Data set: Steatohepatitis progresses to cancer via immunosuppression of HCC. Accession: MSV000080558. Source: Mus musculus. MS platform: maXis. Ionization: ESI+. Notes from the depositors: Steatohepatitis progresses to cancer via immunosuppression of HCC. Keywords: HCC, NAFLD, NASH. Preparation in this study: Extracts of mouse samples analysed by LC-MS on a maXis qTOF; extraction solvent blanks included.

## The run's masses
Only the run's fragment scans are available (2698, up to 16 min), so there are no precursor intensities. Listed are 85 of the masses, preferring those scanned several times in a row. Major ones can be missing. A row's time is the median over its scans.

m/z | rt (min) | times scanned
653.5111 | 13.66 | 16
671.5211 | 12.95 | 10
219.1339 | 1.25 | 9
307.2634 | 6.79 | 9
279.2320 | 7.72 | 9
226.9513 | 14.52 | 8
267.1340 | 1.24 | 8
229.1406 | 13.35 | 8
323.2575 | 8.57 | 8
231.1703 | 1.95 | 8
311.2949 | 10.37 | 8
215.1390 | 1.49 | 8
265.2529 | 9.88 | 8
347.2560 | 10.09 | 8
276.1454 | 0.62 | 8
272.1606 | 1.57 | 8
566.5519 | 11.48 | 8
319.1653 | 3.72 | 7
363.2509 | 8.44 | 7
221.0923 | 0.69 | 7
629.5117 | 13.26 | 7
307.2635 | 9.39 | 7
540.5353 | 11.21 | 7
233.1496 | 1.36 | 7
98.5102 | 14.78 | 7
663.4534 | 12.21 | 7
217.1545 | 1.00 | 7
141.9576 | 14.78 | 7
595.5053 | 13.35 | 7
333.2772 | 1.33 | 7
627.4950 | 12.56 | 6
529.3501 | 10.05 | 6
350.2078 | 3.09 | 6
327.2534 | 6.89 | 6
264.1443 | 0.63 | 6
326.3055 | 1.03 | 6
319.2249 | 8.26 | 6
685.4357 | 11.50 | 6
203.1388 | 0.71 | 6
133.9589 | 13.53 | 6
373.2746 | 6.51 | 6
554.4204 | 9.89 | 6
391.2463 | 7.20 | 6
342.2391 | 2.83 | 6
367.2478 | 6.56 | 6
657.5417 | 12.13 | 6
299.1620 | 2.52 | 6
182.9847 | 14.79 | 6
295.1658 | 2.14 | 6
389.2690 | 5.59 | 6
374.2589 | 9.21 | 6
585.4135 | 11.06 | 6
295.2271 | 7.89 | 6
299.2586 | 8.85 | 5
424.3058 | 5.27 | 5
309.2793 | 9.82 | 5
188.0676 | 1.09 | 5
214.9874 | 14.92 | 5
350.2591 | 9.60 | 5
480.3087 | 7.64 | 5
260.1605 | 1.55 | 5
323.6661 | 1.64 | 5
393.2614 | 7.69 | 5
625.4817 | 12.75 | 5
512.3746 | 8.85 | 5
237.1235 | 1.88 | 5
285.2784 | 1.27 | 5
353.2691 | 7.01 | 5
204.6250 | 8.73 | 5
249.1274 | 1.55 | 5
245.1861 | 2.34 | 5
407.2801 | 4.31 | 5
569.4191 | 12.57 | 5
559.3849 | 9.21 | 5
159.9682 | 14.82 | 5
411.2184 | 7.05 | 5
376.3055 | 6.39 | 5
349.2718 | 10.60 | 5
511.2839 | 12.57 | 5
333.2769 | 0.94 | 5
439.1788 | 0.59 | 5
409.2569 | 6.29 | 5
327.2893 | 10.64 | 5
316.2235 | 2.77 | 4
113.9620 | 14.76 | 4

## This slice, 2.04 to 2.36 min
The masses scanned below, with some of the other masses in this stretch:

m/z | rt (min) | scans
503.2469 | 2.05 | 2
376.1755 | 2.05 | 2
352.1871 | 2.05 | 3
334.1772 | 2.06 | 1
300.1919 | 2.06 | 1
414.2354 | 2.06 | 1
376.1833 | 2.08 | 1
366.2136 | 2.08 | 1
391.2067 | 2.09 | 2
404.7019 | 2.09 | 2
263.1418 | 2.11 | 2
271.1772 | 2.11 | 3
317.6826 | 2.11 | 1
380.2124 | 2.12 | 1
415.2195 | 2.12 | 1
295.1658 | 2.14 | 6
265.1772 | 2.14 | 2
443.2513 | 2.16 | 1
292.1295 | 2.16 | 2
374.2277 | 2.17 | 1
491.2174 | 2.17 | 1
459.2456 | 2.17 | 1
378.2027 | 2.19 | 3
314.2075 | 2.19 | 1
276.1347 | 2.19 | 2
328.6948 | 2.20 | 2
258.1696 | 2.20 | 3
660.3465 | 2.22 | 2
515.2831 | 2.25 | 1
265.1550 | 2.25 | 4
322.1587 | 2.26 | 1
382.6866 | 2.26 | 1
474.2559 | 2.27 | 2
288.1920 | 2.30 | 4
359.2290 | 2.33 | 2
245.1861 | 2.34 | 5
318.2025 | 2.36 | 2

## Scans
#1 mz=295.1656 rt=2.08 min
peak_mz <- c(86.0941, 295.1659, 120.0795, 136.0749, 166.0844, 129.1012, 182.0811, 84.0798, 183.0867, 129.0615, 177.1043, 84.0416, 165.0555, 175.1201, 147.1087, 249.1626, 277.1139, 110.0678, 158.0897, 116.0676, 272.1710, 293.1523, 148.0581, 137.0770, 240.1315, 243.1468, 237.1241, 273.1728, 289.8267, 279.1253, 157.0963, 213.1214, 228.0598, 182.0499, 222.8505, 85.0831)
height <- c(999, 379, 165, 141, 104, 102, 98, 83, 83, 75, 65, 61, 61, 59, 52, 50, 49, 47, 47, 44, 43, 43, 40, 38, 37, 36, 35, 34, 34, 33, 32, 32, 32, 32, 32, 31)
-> The ion is C15H23N2O4+. This scan alone may not settle the call. Much of the strong signal is not assigned to this ion.

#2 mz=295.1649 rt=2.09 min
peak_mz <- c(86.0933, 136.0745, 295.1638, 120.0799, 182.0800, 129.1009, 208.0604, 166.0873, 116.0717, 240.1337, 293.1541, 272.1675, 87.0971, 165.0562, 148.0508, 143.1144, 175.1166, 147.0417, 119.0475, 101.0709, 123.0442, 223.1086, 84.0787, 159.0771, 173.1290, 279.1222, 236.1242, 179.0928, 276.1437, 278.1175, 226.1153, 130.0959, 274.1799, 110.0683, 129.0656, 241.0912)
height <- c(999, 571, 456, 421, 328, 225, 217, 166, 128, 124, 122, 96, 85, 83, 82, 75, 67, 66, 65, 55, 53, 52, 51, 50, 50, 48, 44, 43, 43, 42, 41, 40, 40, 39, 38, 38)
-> C15H23N2O4+; most likely C15H22N2O4 as [M+H]+. No structure assigned. This scan alone may not settle the call.
Peaks: 101.0709 C4H9N2O+ | 120.0799 C8H10N+ | 123.0442 C7H7O2+ | 129.1009 C6H13N2O+ | 136.0745 C8H10NO+ | 182.0800 C9H12NO3+ | 208.0604 C10H10NO4+ | 240.1337 C13H20O4+• | 295.1638 C15H23N2O4+ (precursor)

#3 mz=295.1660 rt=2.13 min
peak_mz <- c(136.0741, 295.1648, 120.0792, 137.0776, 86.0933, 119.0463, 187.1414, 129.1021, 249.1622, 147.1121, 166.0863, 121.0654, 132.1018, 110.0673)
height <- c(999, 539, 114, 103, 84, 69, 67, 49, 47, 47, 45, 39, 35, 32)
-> Best ion formula, uncertain: C15H23N2O4+. This scan alone may not settle the call.

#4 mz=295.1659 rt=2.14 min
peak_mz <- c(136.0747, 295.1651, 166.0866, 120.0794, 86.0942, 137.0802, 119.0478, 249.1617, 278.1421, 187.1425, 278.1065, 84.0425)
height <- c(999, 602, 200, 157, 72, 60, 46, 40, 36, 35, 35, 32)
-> The ion is C15H23N2O4+. Class: Carboxylic acids and derivatives. This scan alone may not settle the call.
Peaks: 119.0478 C8H7O+ | 120.0794 C8H10N+ | 136.0747 C8H10NO+ | 166.0866 C9H12NO2+ | 295.1651 C15H23N2O4+ (precursor)

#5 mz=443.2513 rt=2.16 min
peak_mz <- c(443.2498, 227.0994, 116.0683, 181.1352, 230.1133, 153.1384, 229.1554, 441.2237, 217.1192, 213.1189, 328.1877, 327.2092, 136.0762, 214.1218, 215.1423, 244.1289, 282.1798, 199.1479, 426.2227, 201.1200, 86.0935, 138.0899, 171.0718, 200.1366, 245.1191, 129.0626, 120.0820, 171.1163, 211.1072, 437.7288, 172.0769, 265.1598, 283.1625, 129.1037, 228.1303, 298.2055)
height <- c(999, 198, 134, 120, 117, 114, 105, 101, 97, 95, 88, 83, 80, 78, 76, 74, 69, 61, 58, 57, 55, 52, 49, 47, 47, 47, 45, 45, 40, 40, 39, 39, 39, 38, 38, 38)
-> Best ion formula, uncertain: C20H35N4O7+. This scan alone may not settle the call.
Peaks: 136.0762 C8H10NO+ | 138.0899 C8H12NO+ | 153.1384 C9H17N2+ | 171.1163 C13H15+ | 199.1479 C15H19+ | 211.1072 C10H15N2O3+ | 213.1189 C5H17N4O5+ | 214.1218 C14H16NO+ | 215.1423 C15H19O+ | 217.1192 C12H15N3O+• | 230.1133 C9H16N3O4+ | 244.1289 C10H18N3O4+ | 282.1798 C14H24N3O3+ | 426.2227 C20H32N3O7+ | 443.2498 C20H35N4O7+ (precursor)

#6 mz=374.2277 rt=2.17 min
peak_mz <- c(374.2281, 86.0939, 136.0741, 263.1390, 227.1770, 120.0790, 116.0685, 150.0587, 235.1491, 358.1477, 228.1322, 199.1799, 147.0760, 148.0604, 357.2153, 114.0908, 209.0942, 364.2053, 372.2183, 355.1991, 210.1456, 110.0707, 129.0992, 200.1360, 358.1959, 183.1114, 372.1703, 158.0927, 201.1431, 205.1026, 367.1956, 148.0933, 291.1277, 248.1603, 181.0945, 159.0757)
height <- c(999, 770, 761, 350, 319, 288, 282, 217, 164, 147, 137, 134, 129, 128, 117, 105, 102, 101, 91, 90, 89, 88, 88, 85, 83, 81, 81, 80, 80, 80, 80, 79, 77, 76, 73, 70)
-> Best ion formula, uncertain: C17H32N3O6+. This scan alone may not settle the call.

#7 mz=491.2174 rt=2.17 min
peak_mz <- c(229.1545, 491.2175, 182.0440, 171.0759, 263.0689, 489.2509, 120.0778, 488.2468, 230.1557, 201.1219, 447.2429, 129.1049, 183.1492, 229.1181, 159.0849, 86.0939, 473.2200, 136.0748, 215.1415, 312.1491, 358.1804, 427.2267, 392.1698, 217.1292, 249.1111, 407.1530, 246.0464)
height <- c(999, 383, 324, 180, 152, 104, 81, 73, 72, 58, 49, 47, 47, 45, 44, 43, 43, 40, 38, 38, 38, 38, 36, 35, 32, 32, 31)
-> C20H35N4O8S+; most likely C20H34N4O8S as [M+H]+. No structure assigned. Class: Polypeptides.
Possible structures for C20H34N4O8S [M+H]+ (probability): CC(C)CC(NC(=O)C1CCCN1C(=O)C(CC(=O)O)NC(=O)C(N)CCS(C)=O)C(=O)O (in silico): 6% | CCC(C)C(NC(=O)C1CCCN1C(=O)C(CCS(C)=O)NC(=O)C(N)CC(=O)O)C(=O)O (in silico): 5% | other: 89%
Peaks: 136.0748 C8H10NO+ | 171.0759 C7H11N2O3+ | 182.0440 C8H8NO4+ | 183.1492 C10H19N2O+ | 201.1219 C9H17N2O3+ | 229.1181 C10H17N2O4+ | 229.1545 C11H21N2O3+ | 447.2429 C19H35N4O8+ | 491.2175 C20H35N4O8S+ (precursor)

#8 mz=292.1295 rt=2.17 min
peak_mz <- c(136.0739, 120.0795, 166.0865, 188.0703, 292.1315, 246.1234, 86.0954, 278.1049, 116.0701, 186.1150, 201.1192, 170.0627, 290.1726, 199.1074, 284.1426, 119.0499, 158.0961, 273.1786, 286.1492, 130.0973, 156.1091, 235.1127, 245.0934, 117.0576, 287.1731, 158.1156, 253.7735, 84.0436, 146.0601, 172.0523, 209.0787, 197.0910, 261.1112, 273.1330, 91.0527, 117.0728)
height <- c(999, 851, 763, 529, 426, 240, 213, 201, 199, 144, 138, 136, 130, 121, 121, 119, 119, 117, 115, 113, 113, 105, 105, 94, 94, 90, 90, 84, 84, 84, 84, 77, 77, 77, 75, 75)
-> Best ion formula, uncertain: C14H18N3O4+. This scan alone may not settle the call.
Peaks: 84.0436 C4H6NO+ | 86.0954 C5H12N+ | 116.0701 C5H10NO2+ | 120.0795 C8H10N+ | 130.0973 C5H12N3O+ | 146.0601 C9H8NO+ | 158.0961 C11H12N+ | 166.0865 C9H12NO2+ | 186.1150 C12H14N2+• | 188.0703 C11H10NO2+ | 197.0910 C9H13N2O3+ | 199.1074 C9H15N2O3+ | 246.1234 C13H16N3O2+ | 292.1315 C14H18N3O4+ (precursor)

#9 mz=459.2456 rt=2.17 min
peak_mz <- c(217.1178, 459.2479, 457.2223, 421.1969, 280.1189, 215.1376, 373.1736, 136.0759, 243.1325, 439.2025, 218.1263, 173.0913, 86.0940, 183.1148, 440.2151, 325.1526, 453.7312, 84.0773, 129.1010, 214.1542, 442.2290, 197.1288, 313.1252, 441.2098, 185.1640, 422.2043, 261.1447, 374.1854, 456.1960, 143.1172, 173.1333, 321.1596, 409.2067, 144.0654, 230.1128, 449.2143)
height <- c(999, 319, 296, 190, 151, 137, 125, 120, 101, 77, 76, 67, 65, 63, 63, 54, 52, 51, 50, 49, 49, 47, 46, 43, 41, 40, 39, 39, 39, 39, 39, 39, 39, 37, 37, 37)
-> Small ions: 173.0913 C7H13N2O3+, 136.0759 C8H10NO+.

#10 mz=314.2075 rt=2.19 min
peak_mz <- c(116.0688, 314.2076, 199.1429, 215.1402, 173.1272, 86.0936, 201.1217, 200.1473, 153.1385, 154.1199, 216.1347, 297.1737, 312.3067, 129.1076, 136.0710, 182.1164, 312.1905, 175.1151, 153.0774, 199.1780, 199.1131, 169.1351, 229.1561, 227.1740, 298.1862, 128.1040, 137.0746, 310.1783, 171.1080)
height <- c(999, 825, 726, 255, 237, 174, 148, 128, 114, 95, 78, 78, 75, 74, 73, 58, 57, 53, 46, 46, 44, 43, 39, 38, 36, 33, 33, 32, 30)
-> C15H28N3O4+; most likely C15H27N3O4 as [M+H]+. No structure assigned.
Peaks: 136.0710 C3H10N3O3+ | 153.1385 C9H17N2+ | 173.1272 C8H17N2O2+ | 182.1164 C10H16NO2+ | 199.1429 C10H19N2O2+ | 201.1217 C9H17N2O3+ | 215.1402 C13H17N3+• | 314.2076 C15H28N3O4+ (precursor)

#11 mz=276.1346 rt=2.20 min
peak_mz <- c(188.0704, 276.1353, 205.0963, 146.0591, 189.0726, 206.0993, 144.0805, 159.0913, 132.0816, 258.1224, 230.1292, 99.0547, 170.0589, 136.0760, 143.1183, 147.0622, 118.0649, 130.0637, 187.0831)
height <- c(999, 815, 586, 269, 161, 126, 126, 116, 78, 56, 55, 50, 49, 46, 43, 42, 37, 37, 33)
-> Formula candidates: C14H18N3O3+, score 0.95. The first would be C14H17N3O3 as [M+H]+. Assuming C14H18N3O3+: fragment formulas: 258.1224 C14H16N3O2+, 205.0963 C11H13N2O2+, 188.0704 C11H10NO2+, 170.0589 C11H8NO+, 159.0913 C10H11N2+, 146.0591 C9H8NO+, 144.0805 C10H10N+, 136.0760 C8H10NO+, 99.0547 C4H7N2O+.

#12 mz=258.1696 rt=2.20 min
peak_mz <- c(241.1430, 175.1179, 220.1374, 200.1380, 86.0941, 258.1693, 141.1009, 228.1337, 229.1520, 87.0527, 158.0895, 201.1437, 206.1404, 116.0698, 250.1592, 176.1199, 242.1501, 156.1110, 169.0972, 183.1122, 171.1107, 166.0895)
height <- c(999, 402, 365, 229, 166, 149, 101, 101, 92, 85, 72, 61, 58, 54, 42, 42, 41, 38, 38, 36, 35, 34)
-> Best ion formula, uncertain: C13H24NO4+. This spectrum alone may not be enough to confirm it. Much of the strong signal is not assigned to this ion.

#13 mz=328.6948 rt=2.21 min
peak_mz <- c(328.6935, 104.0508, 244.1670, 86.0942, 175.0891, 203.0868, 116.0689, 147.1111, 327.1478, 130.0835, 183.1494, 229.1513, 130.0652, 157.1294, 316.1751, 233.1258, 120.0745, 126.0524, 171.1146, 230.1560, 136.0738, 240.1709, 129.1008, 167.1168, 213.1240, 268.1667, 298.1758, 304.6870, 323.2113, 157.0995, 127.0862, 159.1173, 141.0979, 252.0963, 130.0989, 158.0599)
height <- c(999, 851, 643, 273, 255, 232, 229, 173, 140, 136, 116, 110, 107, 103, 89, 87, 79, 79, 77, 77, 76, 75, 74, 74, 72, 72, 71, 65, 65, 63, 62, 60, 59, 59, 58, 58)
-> Small ions: 127.0862 C6H11N2O+.

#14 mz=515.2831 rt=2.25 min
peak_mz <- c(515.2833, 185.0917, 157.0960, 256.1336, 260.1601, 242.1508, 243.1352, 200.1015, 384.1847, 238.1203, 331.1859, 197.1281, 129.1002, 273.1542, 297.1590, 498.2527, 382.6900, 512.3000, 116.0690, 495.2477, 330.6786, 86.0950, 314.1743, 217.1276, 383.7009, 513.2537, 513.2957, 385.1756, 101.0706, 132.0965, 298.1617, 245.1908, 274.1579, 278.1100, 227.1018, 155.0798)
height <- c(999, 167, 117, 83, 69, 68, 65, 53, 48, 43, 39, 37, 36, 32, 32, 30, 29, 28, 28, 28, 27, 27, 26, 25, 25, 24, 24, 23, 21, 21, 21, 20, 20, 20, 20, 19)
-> Best ion formula, uncertain: C22H39N6O8+.
Possible structures for C22H38N6O8 [M+H]+ (probability): CC(C)CC(N)C(=O)NC(CO)C(=O)N1CCCC1C(=O)NC(C)C(=O)NC(CCC(N)=O)C(=O)O: 7% | CC(C)CC(NC(=O)C(CCC(N)=O)NC(=O)C(C)NC(=O)C(CO)NC(=O)C1CCCN1)C(=O)O (in silico): 3% | other: 90%
Peaks: 101.0706 C4H9N2O+ | 155.0798 C5H9N5O+• | 157.0960 C7H13N2O2+ | 185.0917 C8H13N2O3+ | 197.1281 C10H17N2O2+ | 200.1015 C8H14N3O3+ | 227.1018 C10H15N2O4+ | 243.1352 C12H15N6+ | 260.1601 C11H22N3O4+ | 273.1542 C11H21N4O4+ | 314.1743 C19H24NO3+ | 331.1859 C15H27N2O6+ | 384.1847 C16H26N5O6+ | 498.2527 C22H36N5O8+ | 515.2833 C22H39N6O8+ (precursor)

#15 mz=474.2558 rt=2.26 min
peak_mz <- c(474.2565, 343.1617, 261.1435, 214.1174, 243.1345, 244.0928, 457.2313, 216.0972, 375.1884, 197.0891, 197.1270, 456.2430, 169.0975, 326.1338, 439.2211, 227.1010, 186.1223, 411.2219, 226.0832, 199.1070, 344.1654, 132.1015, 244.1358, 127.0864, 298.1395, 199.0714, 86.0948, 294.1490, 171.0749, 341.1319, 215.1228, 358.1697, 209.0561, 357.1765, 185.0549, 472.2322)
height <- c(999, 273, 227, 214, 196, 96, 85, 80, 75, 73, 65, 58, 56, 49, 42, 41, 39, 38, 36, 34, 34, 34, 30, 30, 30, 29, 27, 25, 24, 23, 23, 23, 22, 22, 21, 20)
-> C20H36N5O8+; most likely C20H35N5O8 as [M+H]+. No structure assigned.
Possible structures for C20H35N5O8 [M+H]+ (probability): CC(C)CC(NC(=O)C(CCC(=O)O)NC(=O)C(CC(N)=O)NC(=O)C(N)C(C)C)C(=O)O (in silico): 10% | CCC(C)C(NC(=O)C(CCC(=O)O)NC(=O)C(CC(N)=O)NC(=O)C(N)C(C)C)C(=O)O (in silico): 5% | other: 85%
Peaks: 127.0864 C6H11N2O+ | 132.1015 C6H14NO2+ | 169.0975 C8H13N2O2+ | 171.0749 C7H11N2O3+ | 185.0549 C7H9N2O4+ | 186.1223 C8H16N3O2+ | 197.1270 C10H17N2O2+ | 199.0714 C8H11N2O4+ | 199.1070 C9H15N2O3+ | 214.1174 C9H16N3O3+ | 216.0972 C8H14N3O4+ | 227.1010 C10H15N2O4+ | 244.0928 C9H14N3O5+ | 261.1435 C11H21N2O5+ | 298.1395 C13H20N3O5+ | 326.1338 C14H20N3O6+ | 357.1765 C15H25N4O6+ | 358.1697 C14H24N5O6+ | 411.2219 C19H31N4O6+ | 456.2430 C20H34N5O7+ | 474.2565 C20H36N5O8+ (precursor)

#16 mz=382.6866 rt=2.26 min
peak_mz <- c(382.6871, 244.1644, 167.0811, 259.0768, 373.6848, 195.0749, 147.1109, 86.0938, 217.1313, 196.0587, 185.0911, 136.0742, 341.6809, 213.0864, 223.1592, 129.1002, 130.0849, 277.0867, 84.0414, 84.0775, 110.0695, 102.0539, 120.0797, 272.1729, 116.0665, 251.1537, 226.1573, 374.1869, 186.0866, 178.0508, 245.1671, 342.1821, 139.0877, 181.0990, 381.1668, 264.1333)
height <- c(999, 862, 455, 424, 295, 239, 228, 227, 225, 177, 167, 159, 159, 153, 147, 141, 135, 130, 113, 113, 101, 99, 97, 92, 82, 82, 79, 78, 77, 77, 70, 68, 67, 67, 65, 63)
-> Small ions: 167.0811 C8H11N2O2+, 120.0797 C8H10N+, 102.0539 C4H8NO2+.

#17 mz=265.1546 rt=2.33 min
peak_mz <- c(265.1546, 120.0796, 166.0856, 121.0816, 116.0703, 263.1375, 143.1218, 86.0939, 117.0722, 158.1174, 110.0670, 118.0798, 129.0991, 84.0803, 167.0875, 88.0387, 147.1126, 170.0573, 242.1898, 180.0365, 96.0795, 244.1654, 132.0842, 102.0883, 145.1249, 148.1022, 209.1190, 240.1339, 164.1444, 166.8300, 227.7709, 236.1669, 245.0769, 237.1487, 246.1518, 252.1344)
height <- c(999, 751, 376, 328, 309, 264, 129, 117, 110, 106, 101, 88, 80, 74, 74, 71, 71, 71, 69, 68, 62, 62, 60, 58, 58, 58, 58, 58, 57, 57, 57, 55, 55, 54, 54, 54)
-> C14H21N2O3+; most likely C14H20N2O3 as [M+H]+. No structure assigned. Class: Carboxylic acids and derivatives.
Possible structures for C14H20N2O3 [M+H]+ (probability): 2-(5-aminopentanoylamino)-3-phenylpropanoic acid, NCCCCC(=O)NC(Cc1ccccc1)C(=O)O: 21% | Valylphenylalanine, CC(C)C(N)C(=O)NC(Cc1ccccc1)C(=O)O: 7% | Phenamide, CC(C)(N)CC(=O)NC(Cc1ccccc1)C(=O)O: 4% | other: 68%
Peaks: 84.0803 C5H10N+ | 88.0387 C3H6NO2+ | 96.0795 C6H10N+ | 116.0703 C5H10NO2+ | 120.0796 C8H10N+ | 147.1126 C6H15N2O2+ | 158.1174 C8H16NO2+ | 166.0856 C9H12NO2+ | 265.1546 C14H21N2O3+ (precursor)

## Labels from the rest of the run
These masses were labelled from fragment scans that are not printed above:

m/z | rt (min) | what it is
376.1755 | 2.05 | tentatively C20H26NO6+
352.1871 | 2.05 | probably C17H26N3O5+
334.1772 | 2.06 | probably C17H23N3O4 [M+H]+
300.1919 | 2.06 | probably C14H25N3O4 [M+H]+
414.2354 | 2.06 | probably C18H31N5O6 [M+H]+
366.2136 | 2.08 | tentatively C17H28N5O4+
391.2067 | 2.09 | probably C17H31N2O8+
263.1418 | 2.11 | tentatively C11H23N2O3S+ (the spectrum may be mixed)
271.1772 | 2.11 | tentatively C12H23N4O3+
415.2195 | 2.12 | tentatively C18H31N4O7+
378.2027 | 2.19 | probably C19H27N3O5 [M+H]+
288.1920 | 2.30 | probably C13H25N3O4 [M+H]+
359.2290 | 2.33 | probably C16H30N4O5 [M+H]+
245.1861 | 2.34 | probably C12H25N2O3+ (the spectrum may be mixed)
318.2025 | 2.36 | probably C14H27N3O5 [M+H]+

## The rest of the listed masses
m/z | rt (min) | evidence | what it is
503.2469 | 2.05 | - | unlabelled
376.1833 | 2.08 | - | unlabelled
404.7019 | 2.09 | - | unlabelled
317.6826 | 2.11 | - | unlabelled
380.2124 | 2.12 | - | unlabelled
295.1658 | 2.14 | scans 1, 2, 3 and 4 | probably C15H22N2O4 [M+H]+
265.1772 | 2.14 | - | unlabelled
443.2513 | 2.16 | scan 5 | tentatively C20H35N4O7+
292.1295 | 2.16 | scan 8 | tentatively C14H18N3O4+
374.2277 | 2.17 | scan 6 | tentatively C17H32N3O6+
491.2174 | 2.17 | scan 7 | probably C20H34N4O8S [M+H]+
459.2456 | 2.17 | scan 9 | unlabelled
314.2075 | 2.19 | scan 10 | probably C15H27N3O4 [M+H]+
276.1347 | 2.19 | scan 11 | unlabelled
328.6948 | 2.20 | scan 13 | unlabelled
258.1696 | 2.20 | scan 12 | tentatively C13H24NO4+ (the spectrum may be mixed)
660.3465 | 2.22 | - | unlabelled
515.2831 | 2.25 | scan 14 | tentatively C22H39N6O8+
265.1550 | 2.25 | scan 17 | probably C14H20N2O3 [M+H]+
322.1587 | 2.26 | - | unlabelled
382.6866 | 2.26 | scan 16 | unlabelled
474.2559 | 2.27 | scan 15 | probably C20H35N5O8 [M+H]+